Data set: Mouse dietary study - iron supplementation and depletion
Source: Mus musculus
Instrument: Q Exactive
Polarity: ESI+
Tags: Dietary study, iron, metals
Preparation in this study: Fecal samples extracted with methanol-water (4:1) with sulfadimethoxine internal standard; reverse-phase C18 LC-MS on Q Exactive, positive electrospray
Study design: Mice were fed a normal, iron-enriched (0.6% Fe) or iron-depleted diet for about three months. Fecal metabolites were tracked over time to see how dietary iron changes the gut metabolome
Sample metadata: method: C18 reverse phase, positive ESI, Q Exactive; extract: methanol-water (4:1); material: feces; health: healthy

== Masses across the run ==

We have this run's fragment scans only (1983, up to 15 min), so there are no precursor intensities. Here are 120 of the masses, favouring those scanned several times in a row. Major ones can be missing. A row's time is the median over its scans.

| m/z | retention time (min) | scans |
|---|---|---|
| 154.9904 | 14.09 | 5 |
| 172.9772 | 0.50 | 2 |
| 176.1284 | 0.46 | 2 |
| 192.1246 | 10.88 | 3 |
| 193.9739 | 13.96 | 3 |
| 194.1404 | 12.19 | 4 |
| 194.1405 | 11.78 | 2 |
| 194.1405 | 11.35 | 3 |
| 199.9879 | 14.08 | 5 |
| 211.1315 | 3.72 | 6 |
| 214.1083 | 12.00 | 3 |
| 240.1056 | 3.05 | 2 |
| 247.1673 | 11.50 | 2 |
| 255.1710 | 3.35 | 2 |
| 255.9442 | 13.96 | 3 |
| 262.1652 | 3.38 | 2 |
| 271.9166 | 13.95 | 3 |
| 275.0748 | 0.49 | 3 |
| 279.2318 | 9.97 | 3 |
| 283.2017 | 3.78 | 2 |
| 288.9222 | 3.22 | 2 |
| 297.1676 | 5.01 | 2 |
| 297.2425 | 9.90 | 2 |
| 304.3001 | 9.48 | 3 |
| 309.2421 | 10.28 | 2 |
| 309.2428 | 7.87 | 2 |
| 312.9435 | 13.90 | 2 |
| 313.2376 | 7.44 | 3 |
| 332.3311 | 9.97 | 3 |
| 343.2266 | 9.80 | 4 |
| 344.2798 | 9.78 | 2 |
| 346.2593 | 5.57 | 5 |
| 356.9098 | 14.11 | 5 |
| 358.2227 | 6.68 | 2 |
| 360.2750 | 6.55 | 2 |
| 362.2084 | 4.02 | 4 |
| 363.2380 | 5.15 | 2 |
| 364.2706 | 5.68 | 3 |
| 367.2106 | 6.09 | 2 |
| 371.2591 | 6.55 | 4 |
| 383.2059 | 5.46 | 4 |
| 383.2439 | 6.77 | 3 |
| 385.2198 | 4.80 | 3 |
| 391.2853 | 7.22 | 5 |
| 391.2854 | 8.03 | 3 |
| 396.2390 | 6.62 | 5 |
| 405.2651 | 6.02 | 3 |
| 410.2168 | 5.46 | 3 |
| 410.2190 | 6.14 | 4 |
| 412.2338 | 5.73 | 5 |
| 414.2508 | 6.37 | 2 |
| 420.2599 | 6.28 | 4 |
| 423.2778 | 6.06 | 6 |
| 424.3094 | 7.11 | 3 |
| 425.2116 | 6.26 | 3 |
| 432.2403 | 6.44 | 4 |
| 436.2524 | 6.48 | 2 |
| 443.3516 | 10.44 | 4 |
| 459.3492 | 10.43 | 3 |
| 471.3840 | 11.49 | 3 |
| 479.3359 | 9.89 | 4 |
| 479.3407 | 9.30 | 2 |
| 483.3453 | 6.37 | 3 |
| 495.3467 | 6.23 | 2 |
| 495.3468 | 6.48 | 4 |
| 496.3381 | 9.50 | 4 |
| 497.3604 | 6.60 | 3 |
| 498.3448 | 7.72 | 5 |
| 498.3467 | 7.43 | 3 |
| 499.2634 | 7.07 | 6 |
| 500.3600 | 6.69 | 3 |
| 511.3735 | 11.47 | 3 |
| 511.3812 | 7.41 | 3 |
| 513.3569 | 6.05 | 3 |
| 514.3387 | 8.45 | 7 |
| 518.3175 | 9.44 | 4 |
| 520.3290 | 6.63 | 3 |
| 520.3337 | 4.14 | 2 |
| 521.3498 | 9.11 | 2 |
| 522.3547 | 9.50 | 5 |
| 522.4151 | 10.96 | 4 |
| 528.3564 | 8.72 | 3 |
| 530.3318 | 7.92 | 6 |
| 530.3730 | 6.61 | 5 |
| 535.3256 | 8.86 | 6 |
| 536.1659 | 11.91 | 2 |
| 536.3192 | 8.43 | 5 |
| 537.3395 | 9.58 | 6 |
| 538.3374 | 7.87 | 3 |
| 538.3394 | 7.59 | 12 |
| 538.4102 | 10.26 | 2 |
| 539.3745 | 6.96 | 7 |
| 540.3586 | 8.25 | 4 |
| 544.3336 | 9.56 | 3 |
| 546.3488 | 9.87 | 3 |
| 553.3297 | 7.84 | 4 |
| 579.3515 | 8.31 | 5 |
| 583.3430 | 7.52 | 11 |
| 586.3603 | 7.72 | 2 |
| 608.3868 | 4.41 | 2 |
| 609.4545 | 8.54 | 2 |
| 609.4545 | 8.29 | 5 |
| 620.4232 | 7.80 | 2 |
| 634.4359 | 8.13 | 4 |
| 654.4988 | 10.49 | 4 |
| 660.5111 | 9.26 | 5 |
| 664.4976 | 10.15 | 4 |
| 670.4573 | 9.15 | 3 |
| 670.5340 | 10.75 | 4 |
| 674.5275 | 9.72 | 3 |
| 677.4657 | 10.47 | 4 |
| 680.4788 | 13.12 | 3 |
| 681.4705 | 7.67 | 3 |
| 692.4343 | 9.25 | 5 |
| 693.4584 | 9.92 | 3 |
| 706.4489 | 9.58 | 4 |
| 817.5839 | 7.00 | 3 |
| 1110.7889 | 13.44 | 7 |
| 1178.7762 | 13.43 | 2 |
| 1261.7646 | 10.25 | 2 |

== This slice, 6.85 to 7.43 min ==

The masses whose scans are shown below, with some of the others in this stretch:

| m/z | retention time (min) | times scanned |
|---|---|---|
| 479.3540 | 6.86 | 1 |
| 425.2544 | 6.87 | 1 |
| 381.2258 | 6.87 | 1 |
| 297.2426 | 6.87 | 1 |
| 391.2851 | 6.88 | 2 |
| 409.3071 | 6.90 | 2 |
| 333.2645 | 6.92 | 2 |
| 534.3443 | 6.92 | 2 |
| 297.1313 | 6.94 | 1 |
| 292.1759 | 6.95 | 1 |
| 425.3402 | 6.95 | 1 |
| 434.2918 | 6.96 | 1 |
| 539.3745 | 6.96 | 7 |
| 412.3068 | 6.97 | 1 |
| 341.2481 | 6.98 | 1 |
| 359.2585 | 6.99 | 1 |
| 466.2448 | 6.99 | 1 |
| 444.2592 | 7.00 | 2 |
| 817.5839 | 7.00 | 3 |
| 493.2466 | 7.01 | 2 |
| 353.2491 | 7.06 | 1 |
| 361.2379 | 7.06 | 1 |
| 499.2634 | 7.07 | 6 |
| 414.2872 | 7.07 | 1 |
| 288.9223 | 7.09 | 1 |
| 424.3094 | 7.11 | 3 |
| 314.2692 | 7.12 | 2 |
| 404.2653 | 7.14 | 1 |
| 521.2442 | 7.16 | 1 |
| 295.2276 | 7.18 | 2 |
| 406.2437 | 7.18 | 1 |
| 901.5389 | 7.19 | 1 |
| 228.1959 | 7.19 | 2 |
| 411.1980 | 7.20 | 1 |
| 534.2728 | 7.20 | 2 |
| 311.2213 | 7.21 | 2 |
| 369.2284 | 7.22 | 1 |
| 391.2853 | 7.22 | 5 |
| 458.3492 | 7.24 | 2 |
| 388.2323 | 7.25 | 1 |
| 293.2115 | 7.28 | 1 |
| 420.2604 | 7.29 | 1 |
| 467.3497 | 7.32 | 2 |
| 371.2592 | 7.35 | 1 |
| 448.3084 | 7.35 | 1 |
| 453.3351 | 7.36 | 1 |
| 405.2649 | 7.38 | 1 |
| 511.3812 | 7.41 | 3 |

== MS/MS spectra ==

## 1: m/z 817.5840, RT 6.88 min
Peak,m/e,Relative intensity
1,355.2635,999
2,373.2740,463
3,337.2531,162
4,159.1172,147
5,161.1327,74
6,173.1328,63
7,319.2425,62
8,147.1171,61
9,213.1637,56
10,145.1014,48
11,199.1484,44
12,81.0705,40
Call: Ion formula C48H81O10+; adduct and structure open. Class: Steroids and steroid derivatives.

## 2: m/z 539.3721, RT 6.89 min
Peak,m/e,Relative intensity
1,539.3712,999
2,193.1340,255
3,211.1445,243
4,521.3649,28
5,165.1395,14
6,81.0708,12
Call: Losses from the precursor: H2O to 521.3649. Small ions: 165.1395 C10H17N2+. Candidate ion formulas, none certain: C29H51N2O7+ 0.36; C30H47N6O3+ 0.08.

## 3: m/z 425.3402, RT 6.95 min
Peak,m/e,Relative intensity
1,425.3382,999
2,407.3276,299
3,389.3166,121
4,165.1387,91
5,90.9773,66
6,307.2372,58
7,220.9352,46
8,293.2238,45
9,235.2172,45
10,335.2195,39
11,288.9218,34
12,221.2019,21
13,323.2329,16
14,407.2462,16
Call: Ion formula C24H45N2O4+; adduct and structure open.

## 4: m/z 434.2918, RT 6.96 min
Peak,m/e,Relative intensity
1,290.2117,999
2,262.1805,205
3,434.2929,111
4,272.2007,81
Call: Ion formula C25H40NO5+; adduct and structure open.

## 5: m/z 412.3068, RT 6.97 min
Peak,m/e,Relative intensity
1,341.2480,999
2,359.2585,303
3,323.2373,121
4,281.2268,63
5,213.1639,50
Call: Tentatively Norcholic acid, CC(CC(=O)O)C1CCC2C3C(O)CC4CC(O)CCC4(C)C3CC(O)C12C (C23H38O5, [M+NH4]+). Class: Steroids and steroid derivatives.
Structure candidates for C23H38O5 [M+NH4]+, most likely first: Norcholic acid, CC(CC(=O)O)C1CCC2C3C(O)CC4CC(O)CCC4(C)C3CC(O)C12C, p=0.53; CC(CCC(=O)O)C1CCC2C1C(O)CC1C2C(O)CC2CC(O)CCC21C, p=0.08; CC(CCC(=O)O)C1CCC2C3C(O)CC4CC(O)CCC4C3CC(O)C12C, p=0.05; Noravicholic acid, CC(CC(=O)O)C1C(O)CC2C3C(O)CC4CC(O)CCC4(C)C3CCC21C, p=0.04; CC(CCC(=O)O)C1C(O)CC2C1CCC1C2C(O)CC2CC(O)CCC21C, p=0.04; other, p=0.26

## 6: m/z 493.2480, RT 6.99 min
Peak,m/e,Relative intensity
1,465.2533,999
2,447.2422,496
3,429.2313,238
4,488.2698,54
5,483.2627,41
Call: Losses from the precursor: CO to 465.2533, CH2O2 to 447.2422, CH2O2 + H2O to 429.2313. Candidate ion formulas, none certain: C23H41O9S+ 0.16.

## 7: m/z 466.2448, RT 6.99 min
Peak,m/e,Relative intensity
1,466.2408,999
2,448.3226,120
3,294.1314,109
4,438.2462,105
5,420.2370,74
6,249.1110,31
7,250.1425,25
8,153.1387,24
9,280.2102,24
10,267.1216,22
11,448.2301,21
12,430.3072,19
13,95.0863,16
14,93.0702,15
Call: Best ion formula, uncertain: C22H37NNaO8+. This ion alone may not settle the call.

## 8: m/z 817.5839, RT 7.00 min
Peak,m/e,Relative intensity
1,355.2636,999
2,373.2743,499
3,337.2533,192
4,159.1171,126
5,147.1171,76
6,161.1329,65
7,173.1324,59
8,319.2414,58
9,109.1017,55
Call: Ion formula C48H81O10+; adduct and structure open. Class: Steroids and steroid derivatives.

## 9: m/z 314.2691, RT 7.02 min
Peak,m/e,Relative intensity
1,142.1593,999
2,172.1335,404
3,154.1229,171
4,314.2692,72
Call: Ion formula C18H36NO3+; adduct and structure open.

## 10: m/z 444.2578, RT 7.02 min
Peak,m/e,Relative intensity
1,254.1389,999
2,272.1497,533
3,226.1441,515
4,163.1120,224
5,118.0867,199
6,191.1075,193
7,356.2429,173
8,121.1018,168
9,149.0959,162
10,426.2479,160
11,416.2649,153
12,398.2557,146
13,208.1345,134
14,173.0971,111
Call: Losses from the precursor: H2O to 426.2479, CO to 416.2649. Ion C22H38NO8+, likely [M+H]+ of C22H37NO8; structure open.

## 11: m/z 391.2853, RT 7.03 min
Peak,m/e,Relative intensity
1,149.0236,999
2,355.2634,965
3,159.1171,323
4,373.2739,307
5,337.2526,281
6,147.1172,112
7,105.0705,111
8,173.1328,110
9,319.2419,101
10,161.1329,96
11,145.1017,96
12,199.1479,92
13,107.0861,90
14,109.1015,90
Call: Ion formula C24H39O4+; adduct and structure open. Class: Steroids and steroid derivatives.

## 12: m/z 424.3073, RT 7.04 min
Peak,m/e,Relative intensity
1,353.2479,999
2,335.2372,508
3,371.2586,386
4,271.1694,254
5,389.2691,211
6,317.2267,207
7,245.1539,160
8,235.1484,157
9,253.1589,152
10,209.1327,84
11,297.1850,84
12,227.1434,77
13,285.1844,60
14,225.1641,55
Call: Tentatively 7-Ketodeoxycholic acid, CC(CCC(=O)O)C1CCC2C3C(=O)CC4CC(O)CCC4(C)C3CC(O)C12C (C24H38O5, [M+NH4]+). Class: Steroids and steroid derivatives.
Structure candidates for C24H38O5 [M+NH4]+, most likely first: 7-Ketodeoxycholic acid, CC(CCC(=O)O)C1CCC2C3C(=O)CC4CC(O)CCC4(C)C3CC(O)C12C, p=0.66; other, p=0.34

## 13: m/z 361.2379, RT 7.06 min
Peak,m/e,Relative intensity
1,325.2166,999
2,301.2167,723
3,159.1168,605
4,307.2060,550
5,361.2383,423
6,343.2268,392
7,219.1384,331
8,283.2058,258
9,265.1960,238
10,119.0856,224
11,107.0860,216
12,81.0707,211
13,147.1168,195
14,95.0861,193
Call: Ion formula C22H33O4+; adduct and structure open.

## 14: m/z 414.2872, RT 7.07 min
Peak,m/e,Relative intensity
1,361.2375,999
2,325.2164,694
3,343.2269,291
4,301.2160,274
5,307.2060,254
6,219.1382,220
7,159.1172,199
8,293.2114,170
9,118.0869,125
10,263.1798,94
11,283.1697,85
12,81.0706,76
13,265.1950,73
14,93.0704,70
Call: Small ions: 159.1172 C12H15+, 118.0869 C5H12NO2+, 93.0704 C7H9+, 81.0706 C6H9+. Candidate ion formulas, none certain: C22H40NO6+ 0.36.

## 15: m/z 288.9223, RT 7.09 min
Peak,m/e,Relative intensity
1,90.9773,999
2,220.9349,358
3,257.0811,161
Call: Likely inorganic or metal-containing ion.

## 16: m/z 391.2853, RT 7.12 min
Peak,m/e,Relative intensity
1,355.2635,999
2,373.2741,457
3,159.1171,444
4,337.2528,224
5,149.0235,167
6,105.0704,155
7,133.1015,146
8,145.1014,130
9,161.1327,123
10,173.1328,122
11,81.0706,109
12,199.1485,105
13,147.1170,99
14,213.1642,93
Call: Ion formula C24H39O4+; adduct and structure open. Class: Steroids and steroid derivatives.

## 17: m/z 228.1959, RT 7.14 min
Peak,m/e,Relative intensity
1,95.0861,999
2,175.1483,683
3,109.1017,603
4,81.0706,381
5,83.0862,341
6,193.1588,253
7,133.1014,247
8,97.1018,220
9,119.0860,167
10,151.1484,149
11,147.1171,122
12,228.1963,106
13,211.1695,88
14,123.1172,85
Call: Ion formula C13H26NO2+; adduct and structure open. Class: Fatty Acyls.

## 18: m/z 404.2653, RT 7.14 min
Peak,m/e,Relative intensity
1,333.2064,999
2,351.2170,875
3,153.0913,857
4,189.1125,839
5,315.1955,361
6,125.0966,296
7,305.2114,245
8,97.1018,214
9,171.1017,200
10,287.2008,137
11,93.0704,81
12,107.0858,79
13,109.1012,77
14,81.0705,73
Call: Ion C20H38NO7+, likely [M+NH4]+ of C20H34O7; structure open.

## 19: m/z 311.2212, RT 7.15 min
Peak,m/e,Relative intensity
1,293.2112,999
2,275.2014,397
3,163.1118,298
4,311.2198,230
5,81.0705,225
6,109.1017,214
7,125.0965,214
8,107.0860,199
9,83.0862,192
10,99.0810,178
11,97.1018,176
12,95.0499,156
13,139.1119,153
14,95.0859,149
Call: Ion formula C18H31O4+; adduct and structure open.

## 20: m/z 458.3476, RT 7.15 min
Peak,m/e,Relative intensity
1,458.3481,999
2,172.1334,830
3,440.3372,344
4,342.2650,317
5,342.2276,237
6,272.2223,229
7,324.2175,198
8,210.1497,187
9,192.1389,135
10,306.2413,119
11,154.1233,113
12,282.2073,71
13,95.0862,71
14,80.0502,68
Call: Best ion formula, uncertain: C25H48NO6+.

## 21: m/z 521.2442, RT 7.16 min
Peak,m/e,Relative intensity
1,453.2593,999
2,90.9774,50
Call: Candidate ion formulas, none certain: C21H37N4O11+ 0.08.

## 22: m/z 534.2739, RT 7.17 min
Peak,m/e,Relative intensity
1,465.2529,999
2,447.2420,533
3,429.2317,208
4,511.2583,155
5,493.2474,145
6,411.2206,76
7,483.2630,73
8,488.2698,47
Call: Candidate ion formulas, none certain: C29H41KN3O4+ 0.63; C25H44NO9S+ 0.31. The first would be C29H41N3O4 as [M+K]+.

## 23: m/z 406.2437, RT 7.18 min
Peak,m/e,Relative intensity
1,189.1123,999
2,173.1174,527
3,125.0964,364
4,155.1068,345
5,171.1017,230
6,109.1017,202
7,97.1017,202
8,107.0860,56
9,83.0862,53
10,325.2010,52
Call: Ion C19H36NO8+, likely [M+NH4]+ of C19H32O8; structure open. Class: Fatty Acyls.
Structure candidates for C19H32O8 [M+NH4]+, most likely first: 9-(8-carboxyoctanoyloxymethoxy)-9-oxononanoic acid, O=C(O)CCCCCCCC(=O)OCOC(=O)CCCCCCCC(=O)O, p=0.20; O=C(O)CCCCCCCC(=O)OC(CCCCCCCC(=O)O)C(=O)O (in silico), p=0.03; other, p=0.77

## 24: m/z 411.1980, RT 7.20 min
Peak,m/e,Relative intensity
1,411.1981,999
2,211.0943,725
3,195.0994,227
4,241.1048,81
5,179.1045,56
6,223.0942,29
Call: Elutes with scan 23, and the two masses fit one molecule, C19H32O8, as [M+NH4]+ there and [M+Na]+ here. The ion is then C19H32NaO8+.
Structure candidates for C19H32O8 [M+Na]+, most likely first: 9-(8-carboxyoctanoyloxymethoxy)-9-oxononanoic acid, O=C(O)CCCCCCCC(=O)OCOC(=O)CCCCCCCC(=O)O, p=0.11; other, p=0.89

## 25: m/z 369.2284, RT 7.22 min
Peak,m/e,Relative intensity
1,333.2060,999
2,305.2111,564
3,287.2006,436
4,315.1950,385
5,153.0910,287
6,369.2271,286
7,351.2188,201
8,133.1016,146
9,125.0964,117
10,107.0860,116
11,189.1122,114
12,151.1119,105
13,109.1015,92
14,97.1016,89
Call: Elutes with scan 18, and the two masses fit one molecule, C20H34O7, as [M+NH4]+ there and [M+H-H2O]+ here. So this ion is probably C20H33O6+.

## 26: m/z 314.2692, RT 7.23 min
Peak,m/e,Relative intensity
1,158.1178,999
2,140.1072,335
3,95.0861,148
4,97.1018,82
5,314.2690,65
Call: Ion formula C18H36NO3+; adduct and structure open.

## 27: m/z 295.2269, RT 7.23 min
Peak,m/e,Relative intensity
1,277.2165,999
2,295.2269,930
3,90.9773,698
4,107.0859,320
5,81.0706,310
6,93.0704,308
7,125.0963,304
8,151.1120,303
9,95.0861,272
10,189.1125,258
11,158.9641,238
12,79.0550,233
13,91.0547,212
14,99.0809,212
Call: Ion formula C18H31O3+; adduct and structure open.

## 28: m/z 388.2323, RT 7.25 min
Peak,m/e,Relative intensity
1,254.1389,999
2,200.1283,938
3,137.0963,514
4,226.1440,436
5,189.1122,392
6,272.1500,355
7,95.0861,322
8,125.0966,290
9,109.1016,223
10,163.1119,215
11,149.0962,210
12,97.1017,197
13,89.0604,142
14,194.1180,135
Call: Best ion formula, uncertain: C19H34NO7+. This ion alone may not settle the call.

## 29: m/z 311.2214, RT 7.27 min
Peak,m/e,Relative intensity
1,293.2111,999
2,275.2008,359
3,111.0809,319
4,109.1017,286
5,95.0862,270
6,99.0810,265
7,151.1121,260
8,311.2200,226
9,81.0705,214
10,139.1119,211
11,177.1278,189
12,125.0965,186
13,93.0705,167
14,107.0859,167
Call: Ion formula C18H31O4+; adduct and structure open.

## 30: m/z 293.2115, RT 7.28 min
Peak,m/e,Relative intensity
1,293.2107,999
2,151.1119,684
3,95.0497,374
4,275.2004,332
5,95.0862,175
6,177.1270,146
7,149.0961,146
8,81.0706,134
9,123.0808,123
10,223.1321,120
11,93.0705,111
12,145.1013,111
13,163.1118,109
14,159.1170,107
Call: Ion formula C18H29O3+; adduct and structure open.

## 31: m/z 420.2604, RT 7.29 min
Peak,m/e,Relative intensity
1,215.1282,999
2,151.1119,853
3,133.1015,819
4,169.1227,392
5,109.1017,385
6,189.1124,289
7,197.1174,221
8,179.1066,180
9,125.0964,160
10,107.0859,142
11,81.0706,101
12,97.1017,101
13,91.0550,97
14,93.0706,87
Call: Ion C20H38NO8+, likely [M+NH4]+ of C20H34O8; structure open.

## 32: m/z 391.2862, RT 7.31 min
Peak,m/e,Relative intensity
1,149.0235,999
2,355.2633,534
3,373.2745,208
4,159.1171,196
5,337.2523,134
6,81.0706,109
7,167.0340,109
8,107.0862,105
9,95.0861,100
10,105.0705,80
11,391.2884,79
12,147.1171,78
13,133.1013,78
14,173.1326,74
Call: Ion formula C24H39O4+; adduct and structure open. Class: Steroids and steroid derivatives.

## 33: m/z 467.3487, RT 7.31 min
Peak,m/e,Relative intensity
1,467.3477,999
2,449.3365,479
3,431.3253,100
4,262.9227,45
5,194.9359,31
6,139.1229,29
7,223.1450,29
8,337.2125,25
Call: Best ion formula, uncertain: C26H47N2O5+.

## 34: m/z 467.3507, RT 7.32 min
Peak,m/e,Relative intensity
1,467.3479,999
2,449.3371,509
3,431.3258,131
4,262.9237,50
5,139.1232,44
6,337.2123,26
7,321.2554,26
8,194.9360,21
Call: Best ion formula, uncertain: C26H47N2O5+.

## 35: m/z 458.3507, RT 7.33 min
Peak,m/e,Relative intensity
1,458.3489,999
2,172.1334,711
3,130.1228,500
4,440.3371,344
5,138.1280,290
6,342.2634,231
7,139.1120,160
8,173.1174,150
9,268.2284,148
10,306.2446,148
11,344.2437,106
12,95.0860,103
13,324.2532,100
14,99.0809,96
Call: Ion formula C25H48NO6+; adduct and structure open.

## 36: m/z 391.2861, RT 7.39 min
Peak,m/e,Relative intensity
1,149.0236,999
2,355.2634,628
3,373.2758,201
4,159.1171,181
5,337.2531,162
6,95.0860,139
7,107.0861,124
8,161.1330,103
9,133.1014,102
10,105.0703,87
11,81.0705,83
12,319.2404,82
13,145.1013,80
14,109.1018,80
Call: Ion formula C24H39O4+; adduct and structure open. Class: Steroids and steroid derivatives.

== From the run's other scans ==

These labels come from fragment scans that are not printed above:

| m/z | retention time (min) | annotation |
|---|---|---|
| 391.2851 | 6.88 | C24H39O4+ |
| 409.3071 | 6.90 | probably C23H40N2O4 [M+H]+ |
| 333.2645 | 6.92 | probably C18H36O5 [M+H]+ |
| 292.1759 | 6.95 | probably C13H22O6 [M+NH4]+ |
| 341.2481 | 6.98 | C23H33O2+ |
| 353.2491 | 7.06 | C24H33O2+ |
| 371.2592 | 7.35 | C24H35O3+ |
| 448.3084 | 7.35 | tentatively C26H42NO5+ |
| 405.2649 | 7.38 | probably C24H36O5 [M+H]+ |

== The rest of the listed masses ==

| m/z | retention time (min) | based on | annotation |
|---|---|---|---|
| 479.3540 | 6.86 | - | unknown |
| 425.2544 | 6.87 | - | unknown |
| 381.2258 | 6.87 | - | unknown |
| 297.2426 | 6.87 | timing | probably [M+H-2H2O]+ of the molecule that gives 333.2645 (C18H36O5) |
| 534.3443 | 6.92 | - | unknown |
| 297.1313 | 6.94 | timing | probably [M+Na]+ of the molecule that gives 292.1759 (C13H22O6) |
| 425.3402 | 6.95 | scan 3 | C24H45N2O4+ |
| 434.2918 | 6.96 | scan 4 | C25H40NO5+ |
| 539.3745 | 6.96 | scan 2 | unknown |
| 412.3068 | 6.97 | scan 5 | tentatively Norcholic acid, C23H38O5 [M+NH4]+ |
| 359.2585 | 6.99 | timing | probably [M+H-2H2O]+ of the molecule that gives 412.3068 (tentatively Norcholic acid) |
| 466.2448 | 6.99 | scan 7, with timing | probably [M+Na]+ of the molecule that gives 444.2592 (C22H37NO8) |
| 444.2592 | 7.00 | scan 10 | probably C22H37NO8 [M+H]+ |
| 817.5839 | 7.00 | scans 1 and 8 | C48H81O10+ |
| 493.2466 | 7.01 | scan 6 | unknown |
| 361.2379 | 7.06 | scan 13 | C22H33O4+ |
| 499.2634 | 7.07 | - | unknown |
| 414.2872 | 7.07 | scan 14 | unknown |
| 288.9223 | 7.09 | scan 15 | probably an inorganic or metal-containing ion |
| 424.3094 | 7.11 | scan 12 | tentatively 7-Ketodeoxycholic acid, C24H38O5 [M+NH4]+ |
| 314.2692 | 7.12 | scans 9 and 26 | C18H36NO3+ |
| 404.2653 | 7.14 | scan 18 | probably C20H34O7 [M+NH4]+ |
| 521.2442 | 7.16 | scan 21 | unknown |
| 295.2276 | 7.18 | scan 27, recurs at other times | C18H31O3+ (perhaps background, or a peak's tail) |
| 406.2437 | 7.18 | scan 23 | probably C19H32O8 [M+NH4]+ |
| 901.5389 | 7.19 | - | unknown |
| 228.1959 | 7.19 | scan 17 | C13H26NO2+ |
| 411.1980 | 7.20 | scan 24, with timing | probably [M+Na]+ of the molecule that gives 406.2437 (C19H32O8) |
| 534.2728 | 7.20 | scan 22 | unknown |
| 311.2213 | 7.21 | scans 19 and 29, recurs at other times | C18H31O4+ (perhaps background, or a peak's tail) |
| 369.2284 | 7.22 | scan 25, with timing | probably [M+H-H2O]+ of the molecule that gives 404.2653 (C20H34O7) |
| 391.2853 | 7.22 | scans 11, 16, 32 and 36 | C24H39O4+ |
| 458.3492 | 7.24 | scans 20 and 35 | tentatively C25H48NO6+ |
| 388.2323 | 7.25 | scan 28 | tentatively C19H34NO7+ |
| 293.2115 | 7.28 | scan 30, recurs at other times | C18H29O3+ (perhaps background, or a peak's tail) |
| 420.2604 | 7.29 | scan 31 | probably C20H34O8 [M+NH4]+ |
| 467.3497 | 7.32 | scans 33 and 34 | tentatively C26H47N2O5+ |
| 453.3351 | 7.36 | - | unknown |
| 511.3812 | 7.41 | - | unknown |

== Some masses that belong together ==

- At 6.92 min, 2 masses probably come from one molecule, C18H36O5: 333.2645 [M+H]+ and 297.2426 [M+H-2H2O]+.
- At 6.95 min, 2 masses probably come from one molecule, C13H22O6: 292.1759 [M+NH4]+ and 297.1313 [M+Na]+.
- At 6.97 min, 2 masses probably come from one molecule, tentatively Norcholic acid (C23H38O5): 412.3068 [M+NH4]+ and 359.2585 [M+H-2H2O]+.
- At 7.00 min, 2 masses probably come from one molecule, C22H37NO8: 444.2592 [M+H]+ and 466.2448 [M+Na]+.
- At 7.14 min, 2 masses probably come from one molecule, C20H34O7: 404.2653 [M+NH4]+ and 369.2284 [M+H-H2O]+.
- At 7.18 min, 2 masses probably come from one molecule, C19H32O8: 406.2437 [M+NH4]+ and 411.1980 [M+Na]+.